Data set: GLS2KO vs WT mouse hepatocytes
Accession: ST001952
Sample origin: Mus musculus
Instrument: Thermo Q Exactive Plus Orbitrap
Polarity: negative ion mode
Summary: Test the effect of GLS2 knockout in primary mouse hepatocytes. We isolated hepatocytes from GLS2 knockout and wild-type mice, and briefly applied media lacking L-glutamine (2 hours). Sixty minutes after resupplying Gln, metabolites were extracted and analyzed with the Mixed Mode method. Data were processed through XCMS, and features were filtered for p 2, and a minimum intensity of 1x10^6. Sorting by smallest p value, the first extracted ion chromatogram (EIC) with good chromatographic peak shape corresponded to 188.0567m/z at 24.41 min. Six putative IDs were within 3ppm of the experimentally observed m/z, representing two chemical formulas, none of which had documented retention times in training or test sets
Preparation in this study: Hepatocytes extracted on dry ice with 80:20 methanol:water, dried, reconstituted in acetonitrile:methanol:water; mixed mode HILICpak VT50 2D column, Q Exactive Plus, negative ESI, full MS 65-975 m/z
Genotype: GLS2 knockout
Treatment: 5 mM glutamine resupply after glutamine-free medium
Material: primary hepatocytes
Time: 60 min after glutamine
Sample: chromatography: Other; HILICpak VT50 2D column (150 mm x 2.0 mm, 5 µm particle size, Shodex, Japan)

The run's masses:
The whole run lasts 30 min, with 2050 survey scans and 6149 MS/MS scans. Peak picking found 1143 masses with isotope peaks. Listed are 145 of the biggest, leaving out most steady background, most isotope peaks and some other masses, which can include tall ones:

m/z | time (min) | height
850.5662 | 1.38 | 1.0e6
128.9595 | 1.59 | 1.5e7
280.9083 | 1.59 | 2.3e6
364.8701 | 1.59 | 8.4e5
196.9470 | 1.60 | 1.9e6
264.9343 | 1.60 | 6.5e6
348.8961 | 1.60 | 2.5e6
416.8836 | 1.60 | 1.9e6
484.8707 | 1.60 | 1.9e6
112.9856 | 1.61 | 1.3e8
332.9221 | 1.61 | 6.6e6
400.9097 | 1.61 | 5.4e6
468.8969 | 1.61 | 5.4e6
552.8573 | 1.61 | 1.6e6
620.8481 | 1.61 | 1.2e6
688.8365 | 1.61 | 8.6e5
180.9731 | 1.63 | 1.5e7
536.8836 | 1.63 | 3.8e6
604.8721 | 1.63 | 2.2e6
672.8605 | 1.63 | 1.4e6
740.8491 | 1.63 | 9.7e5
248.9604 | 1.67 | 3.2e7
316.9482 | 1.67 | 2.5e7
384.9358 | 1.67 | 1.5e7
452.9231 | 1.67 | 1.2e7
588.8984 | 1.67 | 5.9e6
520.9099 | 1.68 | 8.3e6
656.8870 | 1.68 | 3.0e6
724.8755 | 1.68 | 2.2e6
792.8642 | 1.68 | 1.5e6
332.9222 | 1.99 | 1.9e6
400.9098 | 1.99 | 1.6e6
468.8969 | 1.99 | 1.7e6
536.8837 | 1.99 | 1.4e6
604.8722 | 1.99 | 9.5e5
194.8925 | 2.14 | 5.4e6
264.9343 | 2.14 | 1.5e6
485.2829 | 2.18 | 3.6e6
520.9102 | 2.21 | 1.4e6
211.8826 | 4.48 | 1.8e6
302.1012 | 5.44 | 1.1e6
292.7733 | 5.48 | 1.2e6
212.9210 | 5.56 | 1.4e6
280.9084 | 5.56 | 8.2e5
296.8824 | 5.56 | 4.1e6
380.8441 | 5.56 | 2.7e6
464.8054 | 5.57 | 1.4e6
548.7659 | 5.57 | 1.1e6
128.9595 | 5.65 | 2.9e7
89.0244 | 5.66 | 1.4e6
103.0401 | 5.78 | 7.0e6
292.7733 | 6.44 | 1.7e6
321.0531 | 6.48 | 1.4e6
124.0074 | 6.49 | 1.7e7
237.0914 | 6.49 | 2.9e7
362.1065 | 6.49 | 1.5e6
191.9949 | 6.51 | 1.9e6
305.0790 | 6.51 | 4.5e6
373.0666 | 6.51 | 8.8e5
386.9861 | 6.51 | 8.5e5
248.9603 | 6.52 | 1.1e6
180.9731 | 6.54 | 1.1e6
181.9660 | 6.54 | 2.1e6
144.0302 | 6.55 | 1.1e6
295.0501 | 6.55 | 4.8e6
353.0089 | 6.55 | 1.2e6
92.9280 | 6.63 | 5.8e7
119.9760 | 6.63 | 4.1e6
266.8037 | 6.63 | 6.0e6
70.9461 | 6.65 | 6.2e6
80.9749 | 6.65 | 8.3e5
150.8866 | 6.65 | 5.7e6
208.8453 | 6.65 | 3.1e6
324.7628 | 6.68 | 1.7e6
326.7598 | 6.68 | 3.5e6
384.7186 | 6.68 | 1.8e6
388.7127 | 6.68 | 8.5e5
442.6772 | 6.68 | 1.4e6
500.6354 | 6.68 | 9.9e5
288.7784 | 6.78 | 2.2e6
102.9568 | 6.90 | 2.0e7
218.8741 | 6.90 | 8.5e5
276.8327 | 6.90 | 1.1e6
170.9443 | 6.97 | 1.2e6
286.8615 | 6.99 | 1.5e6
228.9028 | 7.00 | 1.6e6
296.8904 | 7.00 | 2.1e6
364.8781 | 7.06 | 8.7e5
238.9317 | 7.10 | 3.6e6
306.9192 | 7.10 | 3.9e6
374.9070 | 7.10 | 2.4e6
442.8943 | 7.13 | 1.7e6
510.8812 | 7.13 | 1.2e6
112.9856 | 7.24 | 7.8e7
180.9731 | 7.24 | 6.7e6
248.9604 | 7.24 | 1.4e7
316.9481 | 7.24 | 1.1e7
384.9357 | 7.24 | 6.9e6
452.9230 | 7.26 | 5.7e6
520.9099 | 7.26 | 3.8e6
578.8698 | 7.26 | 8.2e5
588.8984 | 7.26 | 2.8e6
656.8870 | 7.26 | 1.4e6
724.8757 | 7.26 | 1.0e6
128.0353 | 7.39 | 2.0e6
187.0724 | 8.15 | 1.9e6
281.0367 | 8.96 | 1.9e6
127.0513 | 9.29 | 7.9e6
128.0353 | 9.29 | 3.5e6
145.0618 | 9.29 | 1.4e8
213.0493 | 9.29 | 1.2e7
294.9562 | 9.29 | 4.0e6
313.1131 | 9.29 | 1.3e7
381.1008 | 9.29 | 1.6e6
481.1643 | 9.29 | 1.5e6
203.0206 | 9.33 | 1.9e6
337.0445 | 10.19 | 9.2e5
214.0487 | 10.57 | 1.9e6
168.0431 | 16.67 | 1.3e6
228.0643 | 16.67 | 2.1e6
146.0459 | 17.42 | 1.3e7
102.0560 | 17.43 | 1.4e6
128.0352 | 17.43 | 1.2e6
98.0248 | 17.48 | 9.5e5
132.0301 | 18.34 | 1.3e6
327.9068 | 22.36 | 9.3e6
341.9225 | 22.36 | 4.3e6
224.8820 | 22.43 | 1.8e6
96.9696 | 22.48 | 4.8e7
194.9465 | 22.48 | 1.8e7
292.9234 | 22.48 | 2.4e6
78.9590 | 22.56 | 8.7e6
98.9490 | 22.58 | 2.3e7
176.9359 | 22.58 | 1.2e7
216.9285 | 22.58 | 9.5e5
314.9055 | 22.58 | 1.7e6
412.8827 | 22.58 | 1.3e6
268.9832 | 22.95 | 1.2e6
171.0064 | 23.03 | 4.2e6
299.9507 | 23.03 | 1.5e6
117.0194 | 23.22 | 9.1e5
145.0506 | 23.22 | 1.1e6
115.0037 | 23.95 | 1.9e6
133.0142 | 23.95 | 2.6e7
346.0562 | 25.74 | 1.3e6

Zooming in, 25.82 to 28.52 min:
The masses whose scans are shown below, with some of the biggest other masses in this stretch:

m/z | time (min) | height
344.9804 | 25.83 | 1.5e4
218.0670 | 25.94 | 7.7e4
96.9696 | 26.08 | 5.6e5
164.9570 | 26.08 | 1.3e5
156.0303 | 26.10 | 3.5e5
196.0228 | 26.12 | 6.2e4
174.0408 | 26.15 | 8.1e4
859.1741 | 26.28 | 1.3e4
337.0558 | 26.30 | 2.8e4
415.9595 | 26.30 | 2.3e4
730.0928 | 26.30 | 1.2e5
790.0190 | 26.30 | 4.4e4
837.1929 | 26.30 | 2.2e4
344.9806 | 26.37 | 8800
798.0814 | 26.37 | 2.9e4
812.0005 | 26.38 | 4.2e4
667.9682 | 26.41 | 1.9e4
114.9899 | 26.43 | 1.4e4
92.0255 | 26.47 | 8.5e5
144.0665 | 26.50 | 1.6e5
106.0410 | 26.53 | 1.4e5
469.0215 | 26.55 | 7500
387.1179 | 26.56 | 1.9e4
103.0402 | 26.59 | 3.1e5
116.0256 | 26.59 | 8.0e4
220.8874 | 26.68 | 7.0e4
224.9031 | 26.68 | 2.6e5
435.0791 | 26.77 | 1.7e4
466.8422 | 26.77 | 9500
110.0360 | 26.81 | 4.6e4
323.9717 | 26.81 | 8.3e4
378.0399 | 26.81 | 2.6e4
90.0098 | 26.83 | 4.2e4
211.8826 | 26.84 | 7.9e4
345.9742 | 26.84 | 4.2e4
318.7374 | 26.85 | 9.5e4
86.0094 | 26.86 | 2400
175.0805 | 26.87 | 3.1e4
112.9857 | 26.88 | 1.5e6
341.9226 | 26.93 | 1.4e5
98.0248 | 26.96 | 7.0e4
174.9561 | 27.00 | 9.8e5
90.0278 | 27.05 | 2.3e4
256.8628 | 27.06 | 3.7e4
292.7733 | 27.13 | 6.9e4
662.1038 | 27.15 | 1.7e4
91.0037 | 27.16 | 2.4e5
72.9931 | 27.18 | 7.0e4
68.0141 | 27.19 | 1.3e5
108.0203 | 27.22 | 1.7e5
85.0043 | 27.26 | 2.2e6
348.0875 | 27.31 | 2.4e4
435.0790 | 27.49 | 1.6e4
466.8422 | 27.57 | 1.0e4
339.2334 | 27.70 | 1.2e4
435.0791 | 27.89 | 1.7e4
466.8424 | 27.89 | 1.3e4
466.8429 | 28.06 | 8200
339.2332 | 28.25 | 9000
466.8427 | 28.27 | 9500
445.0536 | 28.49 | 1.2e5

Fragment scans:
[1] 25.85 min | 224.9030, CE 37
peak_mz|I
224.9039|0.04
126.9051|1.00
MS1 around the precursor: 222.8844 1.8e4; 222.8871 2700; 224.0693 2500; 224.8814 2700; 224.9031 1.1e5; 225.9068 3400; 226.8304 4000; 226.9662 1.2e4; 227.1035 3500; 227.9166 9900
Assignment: Reads as inorganic or metal-containing ion. Confidence 0.65.

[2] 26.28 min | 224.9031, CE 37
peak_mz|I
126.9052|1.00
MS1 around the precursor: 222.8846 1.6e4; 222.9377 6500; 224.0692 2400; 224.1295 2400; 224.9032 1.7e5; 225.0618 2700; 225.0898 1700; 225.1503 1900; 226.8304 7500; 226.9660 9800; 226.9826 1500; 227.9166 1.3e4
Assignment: Reads as inorganic or metal-containing ion. Confidence 0.65.

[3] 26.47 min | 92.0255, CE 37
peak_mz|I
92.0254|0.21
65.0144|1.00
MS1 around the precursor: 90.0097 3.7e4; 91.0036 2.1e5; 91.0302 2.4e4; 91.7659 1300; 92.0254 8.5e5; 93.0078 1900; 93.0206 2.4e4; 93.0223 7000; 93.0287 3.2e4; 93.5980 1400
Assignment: Ion C4H2N3-, likely [M-H]- of C4H3N3; structure open. Confidence 0.99. Class: Organonitrogen compounds.
Fragment ions:
  92.0254: precursor
  65.0144: C3HN2- loss of HCN
Structure candidates for C4H3N3 [M-H]-, most likely first:
  2-(aminomethylidene)propanedinitrile, N#CC(C#N)=CN: 0.29
  2-aminobut-2-enedinitrile, N#CC=C(N)C#N: 0.05
  1H-pyrazole-4-carbonitrile, N#Cc1cn[nH]c1: 0.04
  not listed: 0.62

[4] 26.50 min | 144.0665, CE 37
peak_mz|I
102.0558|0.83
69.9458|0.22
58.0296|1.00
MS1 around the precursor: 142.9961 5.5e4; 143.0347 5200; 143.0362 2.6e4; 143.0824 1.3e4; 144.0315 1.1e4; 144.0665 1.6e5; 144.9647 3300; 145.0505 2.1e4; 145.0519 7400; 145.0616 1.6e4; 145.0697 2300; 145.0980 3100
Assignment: Ion C6H10NO3-, likely [M-H]- of C6H11NO3; structure open. Confidence 0.91.
Fragment ions:
  102.0558: C4H8NO2- loss of C2H2O
  58.0296: C2H4NO- loss of C4H6O2
Structure candidates for C6H11NO3 [M-H]-, most likely first:
  4-acetamidobutanoate, CC(=O)NCCCC(=O)O: 0.41
  2-acetamidobutanoic acid, CCC(NC(C)=O)C(=O)O: 0.13
  not listed: 0.46

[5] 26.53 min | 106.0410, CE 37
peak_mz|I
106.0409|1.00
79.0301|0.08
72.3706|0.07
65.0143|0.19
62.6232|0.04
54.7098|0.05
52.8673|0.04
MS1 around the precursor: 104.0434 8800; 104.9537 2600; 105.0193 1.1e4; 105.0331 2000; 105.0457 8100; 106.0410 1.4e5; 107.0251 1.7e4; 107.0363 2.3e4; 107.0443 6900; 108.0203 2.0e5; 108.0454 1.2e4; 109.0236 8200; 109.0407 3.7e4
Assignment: Ion C5H4N3-, likely [M-H]- of C5H5N3; structure open. Confidence 0.99.
Fragment ions:
  106.0409: precursor
  79.0301: C4H3N2- loss of HCN
  65.0143: C3HN2- loss of C2H3N

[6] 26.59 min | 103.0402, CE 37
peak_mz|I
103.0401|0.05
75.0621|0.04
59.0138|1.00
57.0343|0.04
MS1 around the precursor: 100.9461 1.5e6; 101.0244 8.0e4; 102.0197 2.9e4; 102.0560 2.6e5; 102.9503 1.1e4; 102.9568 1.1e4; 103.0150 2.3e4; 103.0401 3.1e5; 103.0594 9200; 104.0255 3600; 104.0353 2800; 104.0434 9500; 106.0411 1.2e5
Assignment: Ion formula C4H7O3-; adduct and structure open. Confidence 1.00.
Fragment ions:
  103.0401: precursor
  59.0138: C2H3O2- loss of C2H4O

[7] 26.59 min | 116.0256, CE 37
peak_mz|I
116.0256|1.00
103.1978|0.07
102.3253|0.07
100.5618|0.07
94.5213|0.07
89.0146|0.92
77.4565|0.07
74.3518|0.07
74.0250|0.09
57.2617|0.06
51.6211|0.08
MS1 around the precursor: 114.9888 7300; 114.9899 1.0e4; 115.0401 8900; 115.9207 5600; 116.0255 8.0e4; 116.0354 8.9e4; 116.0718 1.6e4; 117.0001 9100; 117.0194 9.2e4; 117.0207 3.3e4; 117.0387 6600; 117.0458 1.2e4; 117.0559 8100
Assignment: Ion C6H2N3-, likely [M-H]- of C6H3N3; structure open. Confidence 0.98. The spectrum may be mixed.
Structure candidates for C6H3N3 [M-H]-, most likely first:
  prop-1-ene-1,1,3-tricarbonitrile, N#CCC=C(C#N)C#N: 0.11
  1H-pyrrole-3,4-dicarbonitrile, N#Cc1c[nH]cc1C#N: 0.04
  1H-pyrrole-2,3-dicarbonitrile, N#Cc1cc[nH]c1C#N: 0.03
  not listed: 0.82

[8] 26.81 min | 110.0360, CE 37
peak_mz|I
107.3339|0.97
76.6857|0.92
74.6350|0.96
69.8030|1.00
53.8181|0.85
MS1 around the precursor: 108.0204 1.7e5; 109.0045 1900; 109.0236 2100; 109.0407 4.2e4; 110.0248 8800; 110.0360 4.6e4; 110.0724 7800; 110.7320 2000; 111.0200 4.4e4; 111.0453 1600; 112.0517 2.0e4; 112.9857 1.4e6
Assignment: Tentative composition C4H4N3O-. This ion alone may not settle the call. Some main peaks are unassigned, so the spectrum may be mixed.

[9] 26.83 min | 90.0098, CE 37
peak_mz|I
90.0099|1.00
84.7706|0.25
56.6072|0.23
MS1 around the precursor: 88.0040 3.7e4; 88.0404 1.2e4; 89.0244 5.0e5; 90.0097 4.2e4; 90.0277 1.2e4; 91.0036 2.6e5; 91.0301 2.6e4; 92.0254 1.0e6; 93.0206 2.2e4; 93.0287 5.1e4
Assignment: Ion formula C4N3-; adduct and structure open. This ion alone may not settle the call.

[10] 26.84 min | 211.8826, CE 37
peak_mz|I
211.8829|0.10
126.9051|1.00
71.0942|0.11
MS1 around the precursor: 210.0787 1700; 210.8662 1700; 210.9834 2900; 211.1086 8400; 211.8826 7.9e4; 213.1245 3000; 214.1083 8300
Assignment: Reads as inorganic or metal-containing ion. Confidence 0.65.

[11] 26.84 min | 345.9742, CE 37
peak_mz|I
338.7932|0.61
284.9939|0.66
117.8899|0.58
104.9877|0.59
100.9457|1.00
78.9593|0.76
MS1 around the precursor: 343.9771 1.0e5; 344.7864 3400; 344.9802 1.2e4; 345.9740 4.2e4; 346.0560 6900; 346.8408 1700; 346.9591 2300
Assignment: Reads as inorganic or metal-containing ion. Confidence 0.65.

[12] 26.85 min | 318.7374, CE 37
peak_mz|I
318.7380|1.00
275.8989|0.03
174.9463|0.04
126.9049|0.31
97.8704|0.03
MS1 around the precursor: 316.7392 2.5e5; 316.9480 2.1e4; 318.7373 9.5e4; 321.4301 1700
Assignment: Reads as inorganic or metal-containing ion. Confidence 0.65.

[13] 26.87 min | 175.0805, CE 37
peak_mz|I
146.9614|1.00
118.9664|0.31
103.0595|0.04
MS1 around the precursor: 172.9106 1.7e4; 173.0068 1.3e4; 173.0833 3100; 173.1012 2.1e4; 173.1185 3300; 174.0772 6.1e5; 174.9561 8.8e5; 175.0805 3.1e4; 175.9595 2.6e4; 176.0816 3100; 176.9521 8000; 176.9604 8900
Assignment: Reads as inorganic or metal-containing ion. Confidence 0.80. The spectrum may be mixed.

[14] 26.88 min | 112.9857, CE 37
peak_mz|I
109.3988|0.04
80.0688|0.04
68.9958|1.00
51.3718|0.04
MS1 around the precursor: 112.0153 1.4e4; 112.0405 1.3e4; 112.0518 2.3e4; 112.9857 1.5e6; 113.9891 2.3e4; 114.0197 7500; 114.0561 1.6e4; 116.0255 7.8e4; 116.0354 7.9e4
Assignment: [M-H]- of C2HF3O2, probably Trifluoroacetic acid, O=C(O)C(F)(F)F. Confidence 0.71.
Fragment ions:
  68.9958: CF3- loss of CO2
Structure candidates for C2HF3O2 [M-H]-, most likely first:
  Trifluoroacetic acid, O=C(O)C(F)(F)F: 0.71
  2,2-difluoro-2-hydroxyacetyl fluoride, O=C(F)C(O)(F)F: 0.06
  3,3,4-trifluorodioxetane, FC1OOC1(F)F: 0.03
  not listed: 0.20

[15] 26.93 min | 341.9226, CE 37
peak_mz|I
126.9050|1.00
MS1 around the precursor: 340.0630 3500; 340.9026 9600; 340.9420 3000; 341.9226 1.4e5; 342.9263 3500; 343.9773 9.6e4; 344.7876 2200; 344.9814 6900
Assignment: Reads as inorganic or metal-containing ion. Confidence 0.65.

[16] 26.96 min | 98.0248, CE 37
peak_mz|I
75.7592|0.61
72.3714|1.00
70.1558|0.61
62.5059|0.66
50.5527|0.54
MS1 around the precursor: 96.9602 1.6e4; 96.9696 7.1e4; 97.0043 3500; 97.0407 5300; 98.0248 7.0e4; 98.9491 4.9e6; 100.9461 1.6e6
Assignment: Tentative composition C4H4NO2-. This ion alone may not settle the call. Some main peaks are unassigned, so the spectrum may be mixed.

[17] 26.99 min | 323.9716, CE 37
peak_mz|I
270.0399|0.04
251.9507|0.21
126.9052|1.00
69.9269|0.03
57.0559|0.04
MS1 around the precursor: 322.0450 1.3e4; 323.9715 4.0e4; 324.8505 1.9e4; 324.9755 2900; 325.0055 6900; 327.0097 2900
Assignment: Reads as inorganic or metal-containing ion. Confidence 0.65.

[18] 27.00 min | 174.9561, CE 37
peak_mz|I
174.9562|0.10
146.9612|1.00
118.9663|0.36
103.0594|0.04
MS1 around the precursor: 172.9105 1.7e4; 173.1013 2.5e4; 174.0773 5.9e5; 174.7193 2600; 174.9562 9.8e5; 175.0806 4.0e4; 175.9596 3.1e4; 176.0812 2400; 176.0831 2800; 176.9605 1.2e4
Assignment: Reads as inorganic or metal-containing ion. Confidence 0.80.

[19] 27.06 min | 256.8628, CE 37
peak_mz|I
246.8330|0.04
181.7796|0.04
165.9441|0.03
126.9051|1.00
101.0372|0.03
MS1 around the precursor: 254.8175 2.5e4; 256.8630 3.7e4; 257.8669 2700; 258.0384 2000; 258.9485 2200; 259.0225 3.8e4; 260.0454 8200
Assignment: Reads as inorganic or metal-containing ion. Confidence 0.65.

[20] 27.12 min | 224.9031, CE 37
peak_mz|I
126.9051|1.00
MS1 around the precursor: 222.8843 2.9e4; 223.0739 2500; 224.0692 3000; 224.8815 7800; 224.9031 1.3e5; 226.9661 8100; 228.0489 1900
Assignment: Reads as inorganic or metal-containing ion. Confidence 0.65.

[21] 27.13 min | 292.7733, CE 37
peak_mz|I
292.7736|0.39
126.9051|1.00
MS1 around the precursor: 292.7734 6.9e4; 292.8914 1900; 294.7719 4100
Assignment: Reads as inorganic or metal-containing ion. Confidence 0.65.

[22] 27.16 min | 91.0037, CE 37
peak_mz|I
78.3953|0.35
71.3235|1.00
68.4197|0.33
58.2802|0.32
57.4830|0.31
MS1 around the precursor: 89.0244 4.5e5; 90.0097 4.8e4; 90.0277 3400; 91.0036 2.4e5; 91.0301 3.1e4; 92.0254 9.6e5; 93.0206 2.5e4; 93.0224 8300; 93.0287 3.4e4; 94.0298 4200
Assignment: Ion formula C2H3O4-; adduct and structure open. This ion alone may not settle the call. Some main peaks are unassigned, so the spectrum may be mixed.

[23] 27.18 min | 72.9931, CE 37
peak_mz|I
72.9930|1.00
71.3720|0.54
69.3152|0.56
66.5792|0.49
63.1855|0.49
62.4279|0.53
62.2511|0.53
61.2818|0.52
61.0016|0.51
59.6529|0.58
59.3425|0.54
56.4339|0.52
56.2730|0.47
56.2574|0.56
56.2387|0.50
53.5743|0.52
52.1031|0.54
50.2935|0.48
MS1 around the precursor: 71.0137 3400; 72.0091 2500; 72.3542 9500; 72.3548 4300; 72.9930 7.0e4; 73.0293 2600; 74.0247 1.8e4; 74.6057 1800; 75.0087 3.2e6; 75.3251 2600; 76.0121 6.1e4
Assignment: Ion formula C2HO3-; adduct and structure open. Some main peaks are unassigned, so the spectrum may be mixed.

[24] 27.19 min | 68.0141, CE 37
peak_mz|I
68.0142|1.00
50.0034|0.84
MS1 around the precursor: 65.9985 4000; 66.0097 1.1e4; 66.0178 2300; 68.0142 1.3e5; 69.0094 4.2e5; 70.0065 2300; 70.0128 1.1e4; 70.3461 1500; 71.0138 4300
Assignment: Ion C3H2NO-, likely [M-H]- of C3H3NO; structure open. Confidence 0.91.
Fragment ions:
  68.0142: precursor
  50.0034: C3N- loss of H2O

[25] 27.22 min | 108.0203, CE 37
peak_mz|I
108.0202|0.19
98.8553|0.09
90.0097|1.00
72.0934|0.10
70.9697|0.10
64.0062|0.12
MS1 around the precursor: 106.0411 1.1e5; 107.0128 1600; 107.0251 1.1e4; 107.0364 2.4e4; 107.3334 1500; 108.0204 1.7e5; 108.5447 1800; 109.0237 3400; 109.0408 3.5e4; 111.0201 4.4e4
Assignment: Ion C4H2N3O-, likely [M-H]- of C4H3N3O; structure open. Confidence 0.83.
Fragment ions:
  108.0202: precursor
  90.0097: C4N3- loss of H2O
  64.0062: C3N2-•

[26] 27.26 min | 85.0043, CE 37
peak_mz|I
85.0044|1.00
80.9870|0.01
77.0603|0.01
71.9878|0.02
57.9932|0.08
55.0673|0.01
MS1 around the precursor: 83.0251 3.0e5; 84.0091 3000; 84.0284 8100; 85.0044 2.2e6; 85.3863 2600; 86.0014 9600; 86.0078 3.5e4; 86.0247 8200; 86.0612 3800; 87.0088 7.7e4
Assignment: Ion C2HN2O2-, likely [M-H]- of C2H2N2O2; structure open. Confidence 0.90.
Fragment ions:
  85.0044: precursor
  57.9932: CNO2- loss of HCN
Structure candidates for C2H2N2O2 [M-H]-, most likely first:
  1-cyano-N-hydroxyformamide, N#CC(=O)NO: 0.24
  not listed: 0.76

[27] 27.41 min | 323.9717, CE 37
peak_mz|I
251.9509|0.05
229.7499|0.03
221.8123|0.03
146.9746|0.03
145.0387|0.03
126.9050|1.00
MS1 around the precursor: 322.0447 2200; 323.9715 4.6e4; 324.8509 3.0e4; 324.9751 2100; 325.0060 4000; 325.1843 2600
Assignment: Reads as inorganic or metal-containing ion. Confidence 0.65.

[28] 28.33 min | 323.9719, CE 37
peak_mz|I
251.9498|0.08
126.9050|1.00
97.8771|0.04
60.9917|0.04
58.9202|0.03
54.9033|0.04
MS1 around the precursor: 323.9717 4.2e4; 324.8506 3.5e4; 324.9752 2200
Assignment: Reads as inorganic or metal-containing ion. Confidence 0.65.

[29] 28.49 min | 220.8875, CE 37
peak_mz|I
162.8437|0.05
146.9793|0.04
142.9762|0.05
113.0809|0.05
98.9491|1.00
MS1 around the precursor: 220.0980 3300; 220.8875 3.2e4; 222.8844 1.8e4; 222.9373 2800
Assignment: Reads as inorganic or metal-containing ion. Confidence 0.65.

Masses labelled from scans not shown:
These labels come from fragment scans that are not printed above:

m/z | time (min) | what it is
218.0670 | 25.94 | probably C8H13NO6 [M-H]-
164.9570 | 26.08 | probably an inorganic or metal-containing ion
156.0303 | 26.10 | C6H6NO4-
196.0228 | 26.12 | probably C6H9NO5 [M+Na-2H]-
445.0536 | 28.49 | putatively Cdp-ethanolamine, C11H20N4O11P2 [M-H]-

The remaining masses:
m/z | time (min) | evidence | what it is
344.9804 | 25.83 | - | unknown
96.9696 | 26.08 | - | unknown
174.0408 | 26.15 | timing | probably [M-H]- of the molecule that gives 196.0228 (C6H9NO5)
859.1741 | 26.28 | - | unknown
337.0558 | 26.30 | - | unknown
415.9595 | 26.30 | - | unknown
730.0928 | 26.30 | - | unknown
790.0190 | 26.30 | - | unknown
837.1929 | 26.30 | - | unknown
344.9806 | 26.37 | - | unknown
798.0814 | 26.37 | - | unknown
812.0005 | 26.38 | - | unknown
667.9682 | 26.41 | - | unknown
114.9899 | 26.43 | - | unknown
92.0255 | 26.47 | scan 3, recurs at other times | probably C4H3N3 [M-H]- (perhaps background, or a peak's tail)
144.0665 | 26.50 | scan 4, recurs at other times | probably C6H11NO3 [M-H]- (perhaps background, or a peak's tail)
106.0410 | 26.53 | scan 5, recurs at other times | probably C5H5N3 [M-H]- (perhaps background, or a peak's tail)
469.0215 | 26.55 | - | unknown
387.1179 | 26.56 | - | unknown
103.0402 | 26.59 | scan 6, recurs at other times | C4H7O3- (perhaps background, or a peak's tail)
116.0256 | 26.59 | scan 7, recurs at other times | probably C6H3N3 [M-H]- (the spectrum may be mixed) (perhaps background, or a peak's tail)
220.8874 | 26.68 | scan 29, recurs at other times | probably an inorganic or metal-containing ion (perhaps background, or a peak's tail)
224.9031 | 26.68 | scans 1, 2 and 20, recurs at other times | probably an inorganic or metal-containing ion (perhaps background, or a peak's tail)
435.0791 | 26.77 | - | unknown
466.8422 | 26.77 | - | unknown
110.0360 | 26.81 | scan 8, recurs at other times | tentatively C4H4N3O- (the spectrum may be mixed) (perhaps background, or a peak's tail)
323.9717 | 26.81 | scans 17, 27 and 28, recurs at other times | probably an inorganic or metal-containing ion (perhaps background, or a peak's tail)
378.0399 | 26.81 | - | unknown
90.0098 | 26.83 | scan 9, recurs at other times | probably C4N3- (perhaps background, or a peak's tail)
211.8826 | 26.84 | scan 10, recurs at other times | probably an inorganic or metal-containing ion (perhaps background, or a peak's tail)
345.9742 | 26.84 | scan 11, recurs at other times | probably an inorganic or metal-containing ion (perhaps background, or a peak's tail)
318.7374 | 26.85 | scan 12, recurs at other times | probably an inorganic or metal-containing ion (perhaps background, or a peak's tail)
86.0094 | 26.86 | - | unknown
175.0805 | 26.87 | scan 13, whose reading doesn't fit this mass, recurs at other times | unknown (perhaps background, or a peak's tail)
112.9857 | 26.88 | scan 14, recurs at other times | likely Trifluoroacetic acid, C2HF3O2 [M-H]-, usually a lab contaminant (perhaps background, or a peak's tail)
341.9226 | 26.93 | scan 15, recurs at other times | probably an inorganic or metal-containing ion (perhaps background, or a peak's tail)
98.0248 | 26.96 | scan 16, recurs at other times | tentatively C4H4NO2- (the spectrum may be mixed) (perhaps background, or a peak's tail)
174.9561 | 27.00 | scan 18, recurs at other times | probably an inorganic or metal-containing ion (perhaps background, or a peak's tail)
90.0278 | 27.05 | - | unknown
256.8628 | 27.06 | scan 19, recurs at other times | probably an inorganic or metal-containing ion (perhaps background, or a peak's tail)
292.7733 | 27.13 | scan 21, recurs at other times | probably an inorganic or metal-containing ion (perhaps background, or a peak's tail)
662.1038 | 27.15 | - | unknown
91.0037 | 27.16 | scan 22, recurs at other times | probably C2H3O4- (the spectrum may be mixed) (perhaps background, or a peak's tail)
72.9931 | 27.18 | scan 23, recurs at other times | probably C2HO3- (the spectrum may be mixed) (perhaps background, or a peak's tail)
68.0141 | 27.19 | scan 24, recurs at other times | probably C3H3NO [M-H]- (perhaps background, or a peak's tail)
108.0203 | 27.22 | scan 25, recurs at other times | probably C4H3N3O [M-H]- (perhaps background, or a peak's tail)
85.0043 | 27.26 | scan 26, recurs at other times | probably C2H2N2O2 [M-H]- (perhaps background, or a peak's tail)
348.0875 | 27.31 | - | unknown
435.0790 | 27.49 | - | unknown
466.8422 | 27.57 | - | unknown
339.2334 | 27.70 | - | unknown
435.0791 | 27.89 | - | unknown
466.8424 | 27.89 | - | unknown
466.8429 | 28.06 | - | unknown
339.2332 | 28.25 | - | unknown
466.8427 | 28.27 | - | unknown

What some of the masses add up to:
- At 26.12 min, 2 masses probably come from one molecule, C6H9NO5: 196.0228 [M+Na-2H]- and 174.0408 [M-H]-.